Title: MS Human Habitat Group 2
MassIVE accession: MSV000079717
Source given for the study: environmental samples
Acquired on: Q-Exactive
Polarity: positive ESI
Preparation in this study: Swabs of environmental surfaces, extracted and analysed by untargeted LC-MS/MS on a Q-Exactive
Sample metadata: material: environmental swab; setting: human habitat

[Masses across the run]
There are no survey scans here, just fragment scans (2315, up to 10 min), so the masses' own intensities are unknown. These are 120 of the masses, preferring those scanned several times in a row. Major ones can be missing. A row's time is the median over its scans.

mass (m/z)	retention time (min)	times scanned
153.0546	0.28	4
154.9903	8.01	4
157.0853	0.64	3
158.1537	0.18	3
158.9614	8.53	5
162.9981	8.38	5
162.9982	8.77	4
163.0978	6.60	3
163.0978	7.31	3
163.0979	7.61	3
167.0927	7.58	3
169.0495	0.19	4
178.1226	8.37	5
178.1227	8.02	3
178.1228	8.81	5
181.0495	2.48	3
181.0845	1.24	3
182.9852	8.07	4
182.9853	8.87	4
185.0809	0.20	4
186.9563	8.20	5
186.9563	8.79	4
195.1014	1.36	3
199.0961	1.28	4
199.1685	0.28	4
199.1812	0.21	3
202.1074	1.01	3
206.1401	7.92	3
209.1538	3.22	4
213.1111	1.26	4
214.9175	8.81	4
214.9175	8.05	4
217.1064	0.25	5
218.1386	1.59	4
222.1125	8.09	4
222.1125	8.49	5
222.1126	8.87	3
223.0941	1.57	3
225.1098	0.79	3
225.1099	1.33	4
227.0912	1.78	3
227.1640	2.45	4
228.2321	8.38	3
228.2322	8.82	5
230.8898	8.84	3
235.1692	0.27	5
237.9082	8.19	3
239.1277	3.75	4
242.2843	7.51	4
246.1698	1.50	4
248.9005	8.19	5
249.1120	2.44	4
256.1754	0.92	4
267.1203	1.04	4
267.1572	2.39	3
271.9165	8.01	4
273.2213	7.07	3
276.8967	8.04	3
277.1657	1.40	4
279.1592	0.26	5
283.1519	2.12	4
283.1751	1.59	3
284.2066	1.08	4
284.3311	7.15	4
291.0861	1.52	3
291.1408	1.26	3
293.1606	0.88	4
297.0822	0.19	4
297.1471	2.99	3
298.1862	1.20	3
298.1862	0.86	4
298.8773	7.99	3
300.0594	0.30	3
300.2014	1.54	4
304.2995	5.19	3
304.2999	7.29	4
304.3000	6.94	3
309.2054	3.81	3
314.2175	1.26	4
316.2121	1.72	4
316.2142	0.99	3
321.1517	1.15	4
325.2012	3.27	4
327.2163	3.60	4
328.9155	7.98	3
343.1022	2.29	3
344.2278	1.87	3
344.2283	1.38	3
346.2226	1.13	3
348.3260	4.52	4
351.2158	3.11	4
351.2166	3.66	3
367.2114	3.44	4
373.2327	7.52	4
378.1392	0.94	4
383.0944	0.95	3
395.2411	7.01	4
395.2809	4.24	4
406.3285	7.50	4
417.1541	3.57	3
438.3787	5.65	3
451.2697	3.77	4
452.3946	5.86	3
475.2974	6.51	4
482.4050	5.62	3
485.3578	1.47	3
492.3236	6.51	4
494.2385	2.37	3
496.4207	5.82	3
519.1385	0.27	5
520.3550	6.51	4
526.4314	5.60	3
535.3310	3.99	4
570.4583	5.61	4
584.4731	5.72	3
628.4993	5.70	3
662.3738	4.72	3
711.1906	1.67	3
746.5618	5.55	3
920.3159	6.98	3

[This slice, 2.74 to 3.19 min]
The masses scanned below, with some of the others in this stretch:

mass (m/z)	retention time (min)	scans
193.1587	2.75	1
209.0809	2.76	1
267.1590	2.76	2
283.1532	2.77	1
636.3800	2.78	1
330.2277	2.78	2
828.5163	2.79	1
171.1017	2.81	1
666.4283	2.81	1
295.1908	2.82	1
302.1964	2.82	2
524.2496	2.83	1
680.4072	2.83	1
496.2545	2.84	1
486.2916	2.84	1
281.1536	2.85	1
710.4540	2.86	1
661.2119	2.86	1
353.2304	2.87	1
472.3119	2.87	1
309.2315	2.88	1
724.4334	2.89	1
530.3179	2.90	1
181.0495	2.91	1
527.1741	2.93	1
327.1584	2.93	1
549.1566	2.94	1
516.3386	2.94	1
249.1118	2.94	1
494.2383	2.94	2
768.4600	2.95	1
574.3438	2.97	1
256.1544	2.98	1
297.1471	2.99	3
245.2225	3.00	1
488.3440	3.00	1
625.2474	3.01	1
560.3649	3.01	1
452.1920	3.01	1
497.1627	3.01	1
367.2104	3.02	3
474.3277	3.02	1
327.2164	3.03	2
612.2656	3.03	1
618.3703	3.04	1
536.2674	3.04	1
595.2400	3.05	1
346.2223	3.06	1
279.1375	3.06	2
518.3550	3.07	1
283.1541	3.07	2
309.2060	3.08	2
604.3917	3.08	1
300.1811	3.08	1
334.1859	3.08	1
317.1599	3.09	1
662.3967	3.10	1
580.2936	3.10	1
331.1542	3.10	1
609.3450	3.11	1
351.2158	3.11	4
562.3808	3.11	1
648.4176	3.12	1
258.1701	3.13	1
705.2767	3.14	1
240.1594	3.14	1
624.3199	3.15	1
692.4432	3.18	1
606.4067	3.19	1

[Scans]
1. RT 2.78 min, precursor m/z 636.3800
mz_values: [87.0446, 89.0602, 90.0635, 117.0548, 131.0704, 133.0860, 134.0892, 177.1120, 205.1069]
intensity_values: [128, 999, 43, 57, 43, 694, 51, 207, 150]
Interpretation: C27H58NO15+; most likely C27H54O15 as [M+NH4]+. No structure assigned.
Structure candidates for C27H54O15 [M+NH4]+, most likely first: O=C(O)CCOCCOCCOCCOCCOCCOCCOCCOCCOCCOCCOCCOCCO (0.18) | COC(=O)COCCOCCOCCOCCOCCOCCOCCOCCOCCOCCOCCOCCO (0.13) | O=COCCOCCOCCOCCOCCOCCOCCOCCOCCOCCOCCOCCOCCO (in silico) (0.05) | not listed (0.64)
Fragment ions: 87.0446: C4H7O2+ | 89.0602: C4H9O2+ | 117.0548: C5H9O3+ | 131.0704: C6H11O3+ | 177.1120: C8H17O4+ | 205.1069: C9H17O5+

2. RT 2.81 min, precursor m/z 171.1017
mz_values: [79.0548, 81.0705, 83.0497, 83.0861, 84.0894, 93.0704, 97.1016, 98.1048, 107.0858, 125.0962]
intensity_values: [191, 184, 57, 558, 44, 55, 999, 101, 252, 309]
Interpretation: The ion is C9H15O3+.
Fragment ions: 79.0548: C6H7+ loss of C3H8O3 | 81.0705: C6H9+ loss of C3H6O3 | 83.0497: C5H7O+ loss of C4H8O2 | 83.0861: C6H11+ loss of C3H4O3 | 93.0704: C7H9+ loss of C2H6O3 | 97.1016: C7H13+ loss of C2H2O3 | 107.0858: C8H11+ loss of CH2O2 + H2O | 125.0962: C8H13O+ loss of CH2O2

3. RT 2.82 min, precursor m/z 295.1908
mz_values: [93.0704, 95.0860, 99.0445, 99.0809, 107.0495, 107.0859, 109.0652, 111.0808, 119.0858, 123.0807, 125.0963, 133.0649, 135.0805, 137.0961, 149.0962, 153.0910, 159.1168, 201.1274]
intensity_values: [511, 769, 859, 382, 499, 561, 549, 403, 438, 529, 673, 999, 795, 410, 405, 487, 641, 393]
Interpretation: C17H27O4+; most likely C17H26O4 as [M+H]+. No structure assigned.
Fragment ions: 93.0704: C7H9+ | 95.0860: C7H11+ | 99.0445: C5H7O2+ | 99.0809: C6H11O+ | 107.0495: C7H7O+ | 107.0859: C8H11+ | 109.0652: C7H9O+ | 111.0808: C7H11O+ | 119.0858: C9H11+ | 123.0807: C8H11O+ | 125.0963: C8H13O+ | 133.0649: C9H9O+ | 135.0805: C9H11O+ | 137.0961: C9H13O+ | 149.0962: C10H13O+ | 153.0910: C9H13O2+ | 159.1168: C12H15+ | 201.1274: C14H17O+

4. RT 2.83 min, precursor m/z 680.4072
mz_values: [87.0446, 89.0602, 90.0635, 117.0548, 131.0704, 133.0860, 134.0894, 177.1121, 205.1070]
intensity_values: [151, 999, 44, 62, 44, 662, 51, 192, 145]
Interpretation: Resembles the [M+NH4]+ spectrum of HO-PEG14-OH (OCCOCCOCCOCCOCCOCCOCCOCCOCCOCCOCCOCCOCCOCCO, m/z 652.4114); the precursor differs by +CO. 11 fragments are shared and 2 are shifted. Likely C29H58O16, observed as [M+NH4]+. The formula is firmer than the structure.
Fragment ions: 87.0446: C4H7O2+ | 89.0602: C4H9O2+ | 117.0548: C5H9O3+ | 131.0704: C6H11O3+ | 177.1121: C8H17O4+ | 205.1070: C9H17O5+

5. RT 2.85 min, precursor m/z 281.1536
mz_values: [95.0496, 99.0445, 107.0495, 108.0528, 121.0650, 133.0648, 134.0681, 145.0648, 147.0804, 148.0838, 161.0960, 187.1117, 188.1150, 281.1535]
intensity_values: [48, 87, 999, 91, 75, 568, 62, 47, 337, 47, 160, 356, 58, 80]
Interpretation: The ion is C19H21O2+.
Fragment ions: 95.0496: C6H7O+ | 99.0445: C5H7O2+ | 107.0495: C7H7O+ | 121.0650: C8H9O+ | 133.0648: C9H9O+ | 145.0648: C10H9O+ | 147.0804: C10H11O+ | 161.0960: C11H13O+ | 187.1117: C13H15O+ loss of C6H6O | 281.1535: C19H21O2+ precursor

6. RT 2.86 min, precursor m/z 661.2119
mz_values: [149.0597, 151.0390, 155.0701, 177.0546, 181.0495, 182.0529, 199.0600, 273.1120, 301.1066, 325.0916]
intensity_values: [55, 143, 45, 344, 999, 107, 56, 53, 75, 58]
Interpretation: The ion is C32H37O15+.
Fragment ions: 149.0597: C9H9O2+ | 151.0390: C8H7O3+ | 155.0701: C8H11O3+ | 177.0546: C10H9O3+ | 181.0495: C9H9O4+ | 199.0600: C9H11O5+ | 273.1120: C16H17O4+ | 301.1066: C17H17O5+ | 325.0916: C15H17O8+

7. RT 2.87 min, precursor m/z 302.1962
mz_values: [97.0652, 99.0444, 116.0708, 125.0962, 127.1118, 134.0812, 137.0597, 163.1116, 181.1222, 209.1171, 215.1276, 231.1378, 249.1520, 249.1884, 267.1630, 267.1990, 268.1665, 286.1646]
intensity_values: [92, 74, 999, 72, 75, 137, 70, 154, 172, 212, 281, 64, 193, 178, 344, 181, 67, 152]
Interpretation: The ion is C15H28NO5+.
Fragment ions: 97.0652: C6H9O+ | 99.0444: C5H7O2+ | 125.0962: C8H13O+ | 127.1118: C8H15O+ | 137.0597: C8H9O2+ | 163.1116: C11H15O+ | 181.1222: C11H17O2+ | 209.1171: C12H17O3+ | 215.1276: C11H19O4+ loss of C4H9NO | 231.1378: C15H19O2+ | 286.1646: C14H24NO5+ loss of CH4

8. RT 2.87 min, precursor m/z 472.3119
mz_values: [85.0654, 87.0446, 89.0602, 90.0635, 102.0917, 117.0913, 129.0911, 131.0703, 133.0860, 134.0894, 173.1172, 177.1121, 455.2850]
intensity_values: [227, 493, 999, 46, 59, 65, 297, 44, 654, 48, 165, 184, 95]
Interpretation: C21H46NO10+; most likely C21H42O10 as [M+NH4]+. No structure assigned.
Structure candidates for C21H42O10 [M+NH4]+, most likely first: C=CCOCCOCCOCCOCCOCCOCCOCCOCCOCCO (0.46) | not listed (0.54)
Fragment ions: 85.0654: C5H9O+ | 87.0446: C4H7O2+ | 89.0602: C4H9O2+ | 117.0913: C6H13O2+ | 129.0911: C7H13O2+ | 131.0703: C6H11O3+ | 173.1172: C9H17O3+ | 177.1121: C8H17O4+ | 455.2850: C21H43O10+ loss of NH3

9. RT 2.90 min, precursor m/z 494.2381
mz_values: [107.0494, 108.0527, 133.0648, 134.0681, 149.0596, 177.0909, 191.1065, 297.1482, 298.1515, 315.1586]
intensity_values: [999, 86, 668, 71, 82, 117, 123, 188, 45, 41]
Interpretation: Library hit: 1,7-bis(4-hydroxyphenyl)-5-[(2R,3R,4S,5S,6R)-3,4,5-trihydroxy-6-(hydroxymethyl)oxan-2-yl]oxyheptan-3-one; C25H32O9; [M+NH4]+; O=C(CCc1ccc(O)cc1)CC(CCc1ccc(O)cc1)OC1OC(CO)C(O)C(O)C1O. Isomers are not excluded.
Fragment ions: 107.0494: C7H7O+ | 133.0648: C9H9O+ | 149.0596: C9H9O2+ | 177.0909: C11H13O2+ | 191.1065: C12H15O2+ | 297.1482: C19H21O3+ | 315.1586: C19H23O4+

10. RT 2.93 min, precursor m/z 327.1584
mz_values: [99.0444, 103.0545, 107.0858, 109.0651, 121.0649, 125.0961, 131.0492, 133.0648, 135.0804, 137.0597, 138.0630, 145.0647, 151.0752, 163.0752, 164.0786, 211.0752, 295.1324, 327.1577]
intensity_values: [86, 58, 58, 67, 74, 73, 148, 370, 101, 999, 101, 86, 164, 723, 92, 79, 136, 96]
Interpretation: The ion is C20H23O4+.
Fragment ions: 99.0444: C5H7O2+ | 103.0545: C8H7+ | 107.0858: C8H11+ | 109.0651: C7H9O+ | 121.0649: C8H9O+ | 125.0961: C8H13O+ | 131.0492: C9H7O+ | 133.0648: C9H9O+ | 135.0804: C9H11O+ | 137.0597: C8H9O2+ | 145.0647: C10H9O+ | 151.0752: C9H11O2+ | 163.0752: C10H11O2+ | 211.0752: C14H11O2+ | 295.1324: C19H19O3+ loss of CH4O | 327.1577: C20H23O4+ precursor

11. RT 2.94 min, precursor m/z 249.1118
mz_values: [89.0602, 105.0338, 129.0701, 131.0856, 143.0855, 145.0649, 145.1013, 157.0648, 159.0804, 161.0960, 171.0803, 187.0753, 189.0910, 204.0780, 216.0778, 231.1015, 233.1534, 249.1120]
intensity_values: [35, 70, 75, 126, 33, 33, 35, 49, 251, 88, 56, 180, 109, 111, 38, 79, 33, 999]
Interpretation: The ion is C14H17O4+.
Fragment ions: 105.0338: C7H5O+ | 129.0701: C10H9+ | 131.0856: C10H11+ | 143.0855: C11H11+ | 145.0649: C10H9O+ | 145.1013: C11H13+ | 157.0648: C11H9O+ loss of C3H8O3 | 159.0804: C11H11O+ loss of C3H6O3 | 161.0960: C11H13O+ loss of C3H4O3 | 171.0803: C12H11O+ loss of C2H6O3 | 187.0753: C12H11O2+ loss of C2H6O2 | 189.0910: C12H13O2+ loss of C2H4O2 | 204.0780: C12H12O3+• | 216.0778: C13H12O3+• | 231.1015: C14H15O3+ loss of H2O | 249.1120: C14H17O4+ precursor

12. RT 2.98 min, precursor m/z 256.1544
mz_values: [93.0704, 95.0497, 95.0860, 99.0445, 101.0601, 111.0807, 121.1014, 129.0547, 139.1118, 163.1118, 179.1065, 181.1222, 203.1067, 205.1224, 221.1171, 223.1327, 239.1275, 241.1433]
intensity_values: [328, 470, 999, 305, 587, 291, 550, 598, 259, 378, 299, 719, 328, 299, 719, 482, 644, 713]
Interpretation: C13H22NO4+; most likely C13H18O4 as [M+NH4]+. No structure assigned.
Fragment ions: 93.0704: C7H9+ | 95.0497: C6H7O+ | 95.0860: C7H11+ | 99.0445: C5H7O2+ | 101.0601: C5H9O2+ | 111.0807: C7H11O+ | 121.1014: C9H13+ | 129.0547: C6H9O3+ | 139.1118: C9H15O+ | 163.1118: C11H15O+ loss of C2H7NO3 | 179.1065: C11H15O2+ loss of C2H7NO2 | 181.1222: C11H17O2+ loss of C2H5NO2 | 203.1067: C13H15O2+ loss of 2 H2O + NH3 | 221.1171: C13H17O3+ loss of H2O + NH3 | 239.1275: C13H19O4+ loss of NH3

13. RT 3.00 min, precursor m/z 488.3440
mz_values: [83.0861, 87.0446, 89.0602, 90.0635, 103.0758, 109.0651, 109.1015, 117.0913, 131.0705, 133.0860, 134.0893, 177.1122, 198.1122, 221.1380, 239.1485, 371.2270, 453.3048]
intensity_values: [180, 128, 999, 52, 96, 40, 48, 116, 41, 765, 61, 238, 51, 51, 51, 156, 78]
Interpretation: C22H50NO10+; most likely C22H46O10 as [M+NH4]+. No structure assigned.
Structure candidates for C22H46O10 [M+NH4]+, most likely first: CCCCC(O)COCCOCCOCCOCCOCCOCCOCCOCCO (0.17) | CC(C)CC(O)COCCOCCOCCOCCOCCOCCOCCOCCO (0.04) | CCC(C)C(O)COCCOCCOCCOCCOCCOCCOCCOCCO (0.04) | CCCCOCCOCCOCCOCCOCCOCCOCCOCCOCCO (0.04) | not listed (0.71)
Fragment ions: 83.0861: C6H11+ | 87.0446: C4H7O2+ | 89.0602: C4H9O2+ | 103.0758: C5H11O2+ | 109.0651: C7H9O+ | 109.1015: C8H13+ | 117.0913: C6H13O2+ | 131.0705: C6H11O3+ | 177.1122: C8H17O4+ | 198.1122: C10H16NO3+ | 221.1380: C10H21O5+ | 239.1485: C10H23O6+ | 371.2270: C16H35O9+ | 453.3048: C22H45O9+ loss of H2O + NH3

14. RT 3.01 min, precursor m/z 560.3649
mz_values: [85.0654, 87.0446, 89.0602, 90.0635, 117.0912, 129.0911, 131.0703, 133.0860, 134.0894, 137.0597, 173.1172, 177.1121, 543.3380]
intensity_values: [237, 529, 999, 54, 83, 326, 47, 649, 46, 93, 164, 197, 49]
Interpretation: C25H54NO12+; most likely C25H50O12 as [M+NH4]+. No structure assigned. Likely class: Organooxygen compounds.
Structure candidates for C25H50O12 [M+NH4]+, most likely first: C=CCOCCOCCOCCOCCOCCOCCOCCOCCOCCOCCOCCO (0.44) | CC(C)(C)OC(=O)CCOCCOCCOCCOCCOCCOCCOCCOCCOCCO (0.05) | C=C(C)OCCOCCOCCOCCOCCOCCOCCOCCOCCOCCOCCO (in silico) (0.03) | not listed (0.48)
Fragment ions: 85.0654: C5H9O+ | 87.0446: C4H7O2+ | 89.0602: C4H9O2+ | 117.0912: C6H13O2+ | 129.0911: C7H13O2+ | 131.0703: C6H11O3+ | 137.0597: C8H9O2+ | 173.1172: C9H17O3+ | 177.1121: C8H17O4+ | 543.3380: C25H51O12+ loss of NH3

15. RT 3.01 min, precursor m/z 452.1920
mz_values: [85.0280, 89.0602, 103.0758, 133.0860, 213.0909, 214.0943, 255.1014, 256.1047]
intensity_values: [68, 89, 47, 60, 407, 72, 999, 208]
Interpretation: Level 4: C22H26O9 | [M+NH4]+.
Fragment ions: 85.0280: C4H5O2+ | 89.0602: C4H9O2+ | 103.0758: C5H11O2+ | 213.0909: C14H13O2+ | 255.1014: C16H15O3+

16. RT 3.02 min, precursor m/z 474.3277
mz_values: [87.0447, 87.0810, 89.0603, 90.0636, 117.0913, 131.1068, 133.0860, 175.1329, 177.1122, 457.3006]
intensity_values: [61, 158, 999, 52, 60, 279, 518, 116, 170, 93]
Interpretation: Level 3: related to the [M+NH4]+ ion of undecaethylene glycol, OCCOCCOCCOCCOCCOCCOCCOCCOCCOCCOCCO, with -CH2O2 (-46.0055 Da). 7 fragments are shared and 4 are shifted. Likely C21H44O10, observed as [M+NH4]+. The link is tentative.
Fragment ions: 87.0447: C4H7O2+ | 87.0810: C5H11O+ | 89.0603: C4H9O2+ | 131.1068: C7H15O2+ | 175.1329: C9H19O3+ | 177.1122: C8H17O4+ | 457.3006: C21H45O10+ loss of NH3

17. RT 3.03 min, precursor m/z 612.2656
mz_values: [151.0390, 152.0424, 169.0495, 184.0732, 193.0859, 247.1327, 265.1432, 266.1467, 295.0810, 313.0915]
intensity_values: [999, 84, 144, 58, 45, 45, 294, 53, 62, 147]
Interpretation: C29H42NO13+; most likely C29H38O13 as [M+NH4]+. No structure assigned.
Structure candidates for C29H38O13 [M+NH4]+, most likely first: COc1cc(C(=O)OCC2OC(OC3CC4(C)COC(C)(C3)C4(O)C=CC(C)=CC(=O)O)C(O)C(O)C2O)ccc1O (0.44) | not listed (0.56)
Fragment ions: 151.0390: C8H7O3+ | 169.0495: C8H9O4+ | 193.0859: C11H13O3+ | 247.1327: C15H19O3+ | 265.1432: C15H21O4+ | 295.0810: C14H15O7+ | 313.0915: C14H17O8+

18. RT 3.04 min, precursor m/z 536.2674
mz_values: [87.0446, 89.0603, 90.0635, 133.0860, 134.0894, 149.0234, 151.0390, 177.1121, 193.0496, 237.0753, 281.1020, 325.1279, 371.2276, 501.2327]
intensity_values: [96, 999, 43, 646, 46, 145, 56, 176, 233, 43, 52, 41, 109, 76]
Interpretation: C24H42NO12+; most likely C24H38O12 as [M+NH4]+. No structure assigned.
Structure candidates for C24H38O12 [M+NH4]+, most likely first: O=C(O)c1ccccc1C(=O)OCCOCCOCCOCCOCCOCCOCCOCCO (in silico) (0.16) | O=C(OCCOCCOCCOCCO)c1ccccc1C(=O)OCCOCCOCCOCCO (0.03) | not listed (0.81)
Fragment ions: 87.0446: C4H7O2+ | 89.0603: C4H9O2+ | 149.0234: C8H5O3+ | 151.0390: C8H7O3+ | 177.1121: C8H17O4+ | 193.0496: C10H9O4+ | 237.0753: C12H13O5+ | 281.1020: C14H17O6+ | 371.2276: C16H35O9+ | 501.2327: C24H37O11+ loss of H2O + NH3

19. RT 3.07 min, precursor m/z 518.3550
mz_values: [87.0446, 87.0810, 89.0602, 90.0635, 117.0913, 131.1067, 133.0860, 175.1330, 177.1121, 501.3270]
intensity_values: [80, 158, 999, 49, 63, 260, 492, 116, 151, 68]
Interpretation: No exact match. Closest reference: dodecaethylene glycol, OCCOCCOCCOCCOCCOCCOCCOCCOCCOCCOCCOCCO ([M+NH4]+ 564.3590), shifted by -46.0055 (-CH2O2). 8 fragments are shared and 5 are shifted. Likely C23H48O11, observed as [M+NH4]+. The scaffold is a hypothesis.
Fragment ions: 87.0446: C4H7O2+ | 87.0810: C5H11O+ | 89.0602: C4H9O2+ | 117.0913: C6H13O2+ | 131.1067: C7H15O2+ | 175.1330: C9H19O3+ | 177.1121: C8H17O4+ | 501.3270: C23H49O11+ loss of NH3

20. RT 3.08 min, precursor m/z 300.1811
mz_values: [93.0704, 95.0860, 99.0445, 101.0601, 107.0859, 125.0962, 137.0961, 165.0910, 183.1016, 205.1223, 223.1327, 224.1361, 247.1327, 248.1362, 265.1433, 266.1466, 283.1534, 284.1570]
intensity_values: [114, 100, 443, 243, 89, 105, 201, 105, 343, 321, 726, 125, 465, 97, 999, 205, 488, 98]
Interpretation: C15H26NO5+; most likely C15H22O5 as [M+NH4]+. No structure assigned.
Fragment ions: 93.0704: C7H9+ | 95.0860: C7H11+ | 99.0445: C5H7O2+ | 101.0601: C5H9O2+ | 107.0859: C8H11+ | 125.0962: C8H13O+ | 137.0961: C9H13O+ | 165.0910: C10H13O2+ | 183.1016: C10H15O3+ | 205.1223: C13H17O2+ | 223.1327: C13H19O3+ loss of C2H7NO2 | 247.1327: C15H19O3+ loss of 2 H2O + NH3 | 265.1433: C15H21O4+ loss of H2O + NH3 | 283.1534: C15H23O5+ loss of NH3

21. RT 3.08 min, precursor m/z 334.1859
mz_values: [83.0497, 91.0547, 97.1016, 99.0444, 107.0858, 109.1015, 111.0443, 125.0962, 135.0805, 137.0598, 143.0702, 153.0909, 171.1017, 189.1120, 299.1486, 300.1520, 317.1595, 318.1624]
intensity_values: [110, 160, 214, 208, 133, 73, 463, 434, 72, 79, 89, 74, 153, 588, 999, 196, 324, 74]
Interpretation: C15H28NO7+; most likely C15H24O7 as [M+NH4]+. No structure assigned.
Structure candidates for C15H24O7 [M+NH4]+, most likely first: O=C(O)CCCCCCCC(=O)OC1COC2C(O)COC12 (in silico) (0.13) | not listed (0.87)
Fragment ions: 83.0497: C5H7O+ | 91.0547: C7H7+ | 97.1016: C7H13+ | 99.0444: C5H7O2+ | 107.0858: C8H11+ | 109.1015: C8H13+ | 111.0443: C6H7O2+ | 125.0962: C8H13O+ | 135.0805: C9H11O+ | 137.0598: C8H9O2+ | 143.0702: C7H11O3+ | 153.0909: C9H13O2+ | 171.1017: C9H15O3+ | 189.1120: C9H17O4+ | 299.1486: C15H23O6+ loss of H2O + NH3 | 317.1595: C15H25O7+ loss of NH3

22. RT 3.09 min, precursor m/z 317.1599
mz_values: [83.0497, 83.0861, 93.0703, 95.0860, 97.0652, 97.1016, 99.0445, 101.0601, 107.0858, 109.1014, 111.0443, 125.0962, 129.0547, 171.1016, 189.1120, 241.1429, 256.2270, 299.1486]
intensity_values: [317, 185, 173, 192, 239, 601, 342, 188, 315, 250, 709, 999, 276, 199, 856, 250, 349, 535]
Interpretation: Comes out with scan 21, and together they fit one molecule, C15H24O7, as [M+NH4]+ there and [M+H]+ here. The ion is then C15H25O7+.
Fragment ions: 83.0497: C5H7O+ | 83.0861: C6H11+ | 93.0703: C7H9+ | 95.0860: C7H11+ | 97.0652: C6H9O+ | 97.1016: C7H13+ | 99.0445: C5H7O2+ | 101.0601: C5H9O2+ | 107.0858: C8H11+ | 109.1014: C8H13+ | 111.0443: C6H7O2+ | 125.0962: C8H13O+ | 129.0547: C6H9O3+ | 171.1016: C9H15O3+ | 189.1120: C9H17O4+ | 241.1429: C13H21O4+ loss of C2H4O3 | 299.1486: C15H23O6+ loss of H2O

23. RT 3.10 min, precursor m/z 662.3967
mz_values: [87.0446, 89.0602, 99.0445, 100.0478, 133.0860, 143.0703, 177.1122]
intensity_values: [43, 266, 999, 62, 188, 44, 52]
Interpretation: C29H60NO15+; most likely C29H56O15 as [M+NH4]+. No structure assigned. Likely class: Carboxylic acids and derivatives.
Structure candidates for C29H56O15 [M+NH4]+, most likely first: C=CC(=O)OCCOCCOCCOCCOCCOCCOCCOCCOCCOCCOCCOCCOCCO (0.36) | not listed (0.64)
Fragment ions: 87.0446: C4H7O2+ | 89.0602: C4H9O2+ | 99.0445: C5H7O2+ | 143.0703: C7H11O3+ | 177.1122: C8H17O4+

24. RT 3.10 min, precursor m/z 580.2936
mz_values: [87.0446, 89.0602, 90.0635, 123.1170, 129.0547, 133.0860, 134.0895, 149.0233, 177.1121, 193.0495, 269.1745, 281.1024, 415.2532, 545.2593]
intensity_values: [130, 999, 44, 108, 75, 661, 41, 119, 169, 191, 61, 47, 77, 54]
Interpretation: C26H46NO13+; most likely C26H42O13 as [M+NH4]+. No structure assigned.
Structure candidates for C26H42O13 [M+NH4]+, most likely first: O=C(O)c1ccccc1C(=O)OCCOCCOCCOCCOCCOCCOCCOCCOCCO (in silico) (0.16) | not listed (0.84)
Fragment ions: 87.0446: C4H7O2+ | 89.0602: C4H9O2+ | 123.1170: C9H15+ | 129.0547: C6H9O3+ | 149.0233: C8H5O3+ | 177.1121: C8H17O4+ | 193.0495: C10H9O4+ | 269.1745: C15H25O4+ | 281.1024: C14H17O6+ | 415.2532: C18H39O10+ | 545.2593: C26H41O12+ loss of H2O + NH3

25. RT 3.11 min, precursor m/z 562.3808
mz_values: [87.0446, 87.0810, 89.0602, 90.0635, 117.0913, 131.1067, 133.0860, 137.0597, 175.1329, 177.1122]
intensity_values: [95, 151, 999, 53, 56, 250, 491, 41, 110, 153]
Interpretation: C25H56NO12+; most likely C25H52O12 as [M+NH4]+. No structure assigned.
Structure candidates for C25H52O12 [M+NH4]+, most likely first: CCCOCCOCCOCCOCCOCCOCCOCCOCCOCCOCCOCCO (0.43) | CC(C)OCCOCCOCCOCCOCCOCCOCCOCCOCCOCCOCCO (0.24) | not listed (0.33)
Fragment ions: 87.0446: C4H7O2+ | 87.0810: C5H11O+ | 89.0602: C4H9O2+ | 117.0913: C6H13O2+ | 131.1067: C7H15O2+ | 137.0597: C8H9O2+ | 175.1329: C9H19O3+ | 177.1122: C8H17O4+

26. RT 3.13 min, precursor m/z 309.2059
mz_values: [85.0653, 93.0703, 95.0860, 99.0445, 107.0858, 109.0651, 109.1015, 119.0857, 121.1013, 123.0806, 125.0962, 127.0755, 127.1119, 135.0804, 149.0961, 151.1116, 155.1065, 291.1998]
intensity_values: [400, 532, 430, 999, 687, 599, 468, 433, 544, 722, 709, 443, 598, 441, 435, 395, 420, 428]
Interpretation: The ion is C18H29O4+.
Fragment ions: 85.0653: C5H9O+ | 93.0703: C7H9+ | 95.0860: C7H11+ | 99.0445: C5H7O2+ | 107.0858: C8H11+ | 109.0651: C7H9O+ | 109.1015: C8H13+ | 119.0857: C9H11+ | 121.1013: C9H13+ | 123.0806: C8H11O+ | 125.0962: C8H13O+ | 127.0755: C7H11O2+ | 127.1119: C8H15O+ | 135.0804: C9H11O+ | 149.0961: C10H13O+ | 151.1116: C10H15O+ | 155.1065: C9H15O2+

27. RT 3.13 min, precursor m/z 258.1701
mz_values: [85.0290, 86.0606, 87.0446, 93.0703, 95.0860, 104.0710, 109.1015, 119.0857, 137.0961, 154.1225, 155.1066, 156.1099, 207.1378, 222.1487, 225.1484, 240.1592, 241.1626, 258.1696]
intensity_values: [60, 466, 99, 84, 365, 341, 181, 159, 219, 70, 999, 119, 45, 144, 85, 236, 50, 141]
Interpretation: C13H24NO4+; most likely C13H23NO4 as [M+H]+. No structure assigned.
Fragment ions: 85.0290: C4H5O2+ | 86.0606: C4H8NO+ | 87.0446: C4H7O2+ | 93.0703: C7H9+ | 95.0860: C7H11+ | 104.0710: C4H10NO2+ | 109.1015: C8H13+ | 119.0857: C9H11+ | 137.0961: C9H13O+ | 154.1225: C9H16NO+ | 155.1066: C9H15O2+ | 222.1487: C13H20NO2+ loss of 2 H2O | 240.1592: C13H22NO3+ loss of H2O | 258.1696: C13H24NO4+ precursor

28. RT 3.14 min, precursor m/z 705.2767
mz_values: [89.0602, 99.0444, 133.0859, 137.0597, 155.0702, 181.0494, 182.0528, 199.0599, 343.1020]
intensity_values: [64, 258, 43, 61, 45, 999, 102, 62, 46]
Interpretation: The ion is C35H45O15+.
Fragment ions: 89.0602: C4H9O2+ | 99.0444: C5H7O2+ | 137.0597: C8H9O2+ | 155.0702: C8H11O3+ | 181.0494: C9H9O4+ | 199.0599: C9H11O5+ | 343.1020: C15H19O9+

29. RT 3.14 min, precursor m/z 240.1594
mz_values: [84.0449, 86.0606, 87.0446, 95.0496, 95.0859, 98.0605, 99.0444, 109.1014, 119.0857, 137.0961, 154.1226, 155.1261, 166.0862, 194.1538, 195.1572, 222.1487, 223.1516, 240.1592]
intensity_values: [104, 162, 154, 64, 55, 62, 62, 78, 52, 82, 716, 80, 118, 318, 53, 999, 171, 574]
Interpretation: Comes out with scan 27, and the two masses fit one molecule, C13H23NO4, as [M+H]+ there and [M+H-H2O]+ here. The ion is then C13H22NO3+.
Fragment ions: 84.0449: C4H6NO+ | 86.0606: C4H8NO+ | 87.0446: C4H7O2+ | 95.0496: C6H7O+ | 95.0859: C7H11+ | 98.0605: C5H8NO+ | 99.0444: C5H7O2+ | 109.1014: C8H13+ | 119.0857: C9H11+ | 137.0961: C9H13O+ | 154.1226: C9H16NO+ loss of C4H6O2 | 166.0862: C9H12NO2+ loss of C4H10O | 194.1538: C12H20NO+ loss of CH2O2 | 222.1487: C13H20NO2+ loss of H2O | 240.1592: C13H22NO3+ precursor

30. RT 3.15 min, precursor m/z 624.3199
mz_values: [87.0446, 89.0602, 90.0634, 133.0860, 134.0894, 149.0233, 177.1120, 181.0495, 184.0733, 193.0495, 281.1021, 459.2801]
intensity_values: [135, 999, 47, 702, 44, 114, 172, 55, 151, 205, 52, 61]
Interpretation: C28H50NO14+; most likely C28H46O14 as [M+NH4]+. No structure assigned.
Structure candidates for C28H46O14 [M+NH4]+, most likely first: O=C(O)c1ccccc1C(=O)OCCOCCOCCOCCOCCOCCOCCOCCOCCOCCO (in silico) (0.11) | not listed (0.89)
Fragment ions: 87.0446: C4H7O2+ | 89.0602: C4H9O2+ | 149.0233: C8H5O3+ | 177.1120: C8H17O4+ | 181.0495: C9H9O4+ | 193.0495: C10H9O4+ | 281.1021: C14H17O6+ | 459.2801: C20H43O11+

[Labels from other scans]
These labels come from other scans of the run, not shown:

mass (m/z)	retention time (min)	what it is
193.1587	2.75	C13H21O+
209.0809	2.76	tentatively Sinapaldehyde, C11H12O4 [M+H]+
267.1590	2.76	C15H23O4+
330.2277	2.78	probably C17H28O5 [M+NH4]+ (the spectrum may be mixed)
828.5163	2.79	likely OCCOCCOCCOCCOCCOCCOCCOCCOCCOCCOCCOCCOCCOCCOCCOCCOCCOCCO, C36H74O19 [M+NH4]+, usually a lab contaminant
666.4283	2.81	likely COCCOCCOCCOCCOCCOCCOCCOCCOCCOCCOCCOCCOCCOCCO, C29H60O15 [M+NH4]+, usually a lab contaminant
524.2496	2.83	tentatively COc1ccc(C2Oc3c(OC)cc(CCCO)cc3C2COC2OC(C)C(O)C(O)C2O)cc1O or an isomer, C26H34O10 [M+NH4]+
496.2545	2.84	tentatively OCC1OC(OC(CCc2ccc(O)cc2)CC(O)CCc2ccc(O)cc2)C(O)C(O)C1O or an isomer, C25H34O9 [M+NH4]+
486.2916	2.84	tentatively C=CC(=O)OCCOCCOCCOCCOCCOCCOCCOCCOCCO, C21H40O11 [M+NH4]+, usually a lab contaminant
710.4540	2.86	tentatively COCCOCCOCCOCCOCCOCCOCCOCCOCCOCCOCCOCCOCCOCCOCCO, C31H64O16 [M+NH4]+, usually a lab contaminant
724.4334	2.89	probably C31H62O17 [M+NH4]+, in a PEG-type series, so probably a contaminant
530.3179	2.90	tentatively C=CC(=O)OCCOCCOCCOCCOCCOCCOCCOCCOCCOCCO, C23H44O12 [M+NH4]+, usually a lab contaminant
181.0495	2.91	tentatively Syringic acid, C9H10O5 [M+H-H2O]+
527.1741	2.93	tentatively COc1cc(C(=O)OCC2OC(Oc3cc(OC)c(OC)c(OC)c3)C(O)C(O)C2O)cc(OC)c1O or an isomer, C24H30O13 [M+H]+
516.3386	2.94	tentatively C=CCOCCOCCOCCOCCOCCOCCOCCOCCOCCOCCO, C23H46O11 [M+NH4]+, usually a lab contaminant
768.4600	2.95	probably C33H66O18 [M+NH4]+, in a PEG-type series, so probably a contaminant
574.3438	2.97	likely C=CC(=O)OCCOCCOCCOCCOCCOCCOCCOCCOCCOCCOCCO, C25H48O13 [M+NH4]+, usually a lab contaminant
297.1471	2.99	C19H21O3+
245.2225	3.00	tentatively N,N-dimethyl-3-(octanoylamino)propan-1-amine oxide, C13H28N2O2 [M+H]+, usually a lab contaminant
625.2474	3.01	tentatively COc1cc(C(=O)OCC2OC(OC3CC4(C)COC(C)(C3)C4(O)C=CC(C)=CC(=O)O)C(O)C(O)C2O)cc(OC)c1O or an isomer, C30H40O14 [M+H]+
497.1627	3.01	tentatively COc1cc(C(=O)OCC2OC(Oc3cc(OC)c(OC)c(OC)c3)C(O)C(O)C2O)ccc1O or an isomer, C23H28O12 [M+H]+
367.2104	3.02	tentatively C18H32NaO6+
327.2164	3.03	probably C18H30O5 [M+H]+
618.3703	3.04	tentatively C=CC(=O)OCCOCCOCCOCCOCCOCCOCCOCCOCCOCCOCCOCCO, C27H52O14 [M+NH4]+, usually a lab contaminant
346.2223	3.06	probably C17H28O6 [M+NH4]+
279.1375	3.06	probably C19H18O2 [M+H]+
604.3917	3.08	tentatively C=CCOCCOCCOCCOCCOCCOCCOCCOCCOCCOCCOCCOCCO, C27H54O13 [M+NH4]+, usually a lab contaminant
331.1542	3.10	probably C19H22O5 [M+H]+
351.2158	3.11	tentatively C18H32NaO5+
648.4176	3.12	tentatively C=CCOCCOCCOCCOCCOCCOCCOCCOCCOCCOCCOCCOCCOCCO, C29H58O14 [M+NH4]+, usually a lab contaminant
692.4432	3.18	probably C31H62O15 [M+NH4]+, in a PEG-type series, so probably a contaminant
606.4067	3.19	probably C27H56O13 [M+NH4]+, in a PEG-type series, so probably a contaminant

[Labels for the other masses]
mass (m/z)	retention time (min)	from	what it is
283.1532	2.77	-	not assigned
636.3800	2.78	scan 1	probably C27H54O15 [M+NH4]+, in a PEG-type series, so probably a contaminant
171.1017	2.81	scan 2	C9H15O3+
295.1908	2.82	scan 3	probably C17H26O4 [M+H]+
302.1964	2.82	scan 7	C15H28NO5+
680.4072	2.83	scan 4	probably C29H58O16 [M+NH4]+, in a PEG-type series, so probably a contaminant
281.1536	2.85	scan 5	C19H21O2+
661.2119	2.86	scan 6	C32H37O15+
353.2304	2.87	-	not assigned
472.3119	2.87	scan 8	probably C21H42O10 [M+NH4]+, in a PEG-type series, so probably a contaminant
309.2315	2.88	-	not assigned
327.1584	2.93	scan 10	C20H23O4+
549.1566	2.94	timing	probably [M+Na]+ of the molecule that gives 527.1741 (C24H30O13)
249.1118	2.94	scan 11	C14H17O4+
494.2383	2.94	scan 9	putatively 1,7-bis(4-hydroxyphenyl)-5-[(2R,3R,4S,5S,6R)-3,4,5-trihydroxy-6-(hydroxymethyl)oxan-2-yl]oxyheptan-3-one or an isomer, C25H32O9 [M+NH4]+
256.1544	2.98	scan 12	probably C13H18O4 [M+NH4]+
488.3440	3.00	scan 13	probably C22H46O10 [M+NH4]+, in a PEG-type series, so probably a contaminant
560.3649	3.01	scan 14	probably C25H50O12 [M+NH4]+, in a PEG-type series, so probably a contaminant
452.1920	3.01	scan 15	probably C22H26O9 [M+NH4]+
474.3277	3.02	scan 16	probably C21H44O10 [M+NH4]+, in a PEG-type series, so probably a contaminant
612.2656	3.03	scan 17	probably C29H38O13 [M+NH4]+
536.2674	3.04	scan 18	probably C24H38O12 [M+NH4]+
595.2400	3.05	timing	probably [M+H]+ of the molecule that gives 612.2656 (C29H38O13)
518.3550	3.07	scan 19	probably C23H48O11 [M+NH4]+, in a PEG-type series, so probably a contaminant
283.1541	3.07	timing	probably [M+H]+ of the molecule that gives 300.1811 (C15H22O5)
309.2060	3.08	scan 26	C18H29O4+
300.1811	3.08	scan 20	probably C15H22O5 [M+NH4]+
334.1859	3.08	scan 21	probably C15H24O7 [M+NH4]+
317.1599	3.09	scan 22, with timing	probably [M+H]+ of the molecule that gives 334.1859 (C15H24O7)
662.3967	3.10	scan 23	probably C29H56O15 [M+NH4]+, in a PEG-type series, so probably a contaminant
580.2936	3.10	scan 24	probably C26H42O13 [M+NH4]+
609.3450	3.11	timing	probably [M+Na]+ of the molecule that gives 604.3917 (tentatively C=CCOCCOCCOCCOCCOCCOCCOCCOCCOCCOCCOCCOCCO), usually a lab contaminant
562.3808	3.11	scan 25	probably C25H52O12 [M+NH4]+, in a PEG-type series, so probably a contaminant
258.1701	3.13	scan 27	probably C13H23NO4 [M+H]+
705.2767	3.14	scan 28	C35H45O15+
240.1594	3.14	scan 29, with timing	probably [M+H-H2O]+ of the molecule that gives 258.1701 (C13H23NO4)
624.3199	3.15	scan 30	probably C28H46O14 [M+NH4]+

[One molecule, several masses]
- At 2.93 min, 2 masses probably come from one molecule, tentatively COc1cc(C(=O)OCC2OC(Oc3cc(OC)c(OC)c(OC)c3)C(O)C(O)C2O)cc(OC)c1O or an isomer (C24H30O13): 527.1741 [M+H]+ and 549.1566 [M+Na]+.
- At 3.03 min, 2 masses probably come from one molecule, C29H38O13: 612.2656 [M+NH4]+ and 595.2400 [M+H]+.
- At 3.08 min, 2 masses probably come from one molecule, tentatively C=CCOCCOCCOCCOCCOCCOCCOCCOCCOCCOCCOCCOCCO (C27H54O13), usually a lab contaminant: 604.3917 [M+NH4]+ and 609.3450 [M+Na]+.
- At 3.08 min, 2 masses probably come from one molecule, C15H22O5: 300.1811 [M+NH4]+ and 283.1541 [M+H]+.
- At 3.08 min, 2 masses probably come from one molecule, C15H24O7: 334.1859 [M+NH4]+ and 317.1599 [M+H]+.
- At 3.13 min, 2 masses probably come from one molecule, C13H23NO4: 258.1701 [M+H]+ and 240.1594 [M+H-H2O]+.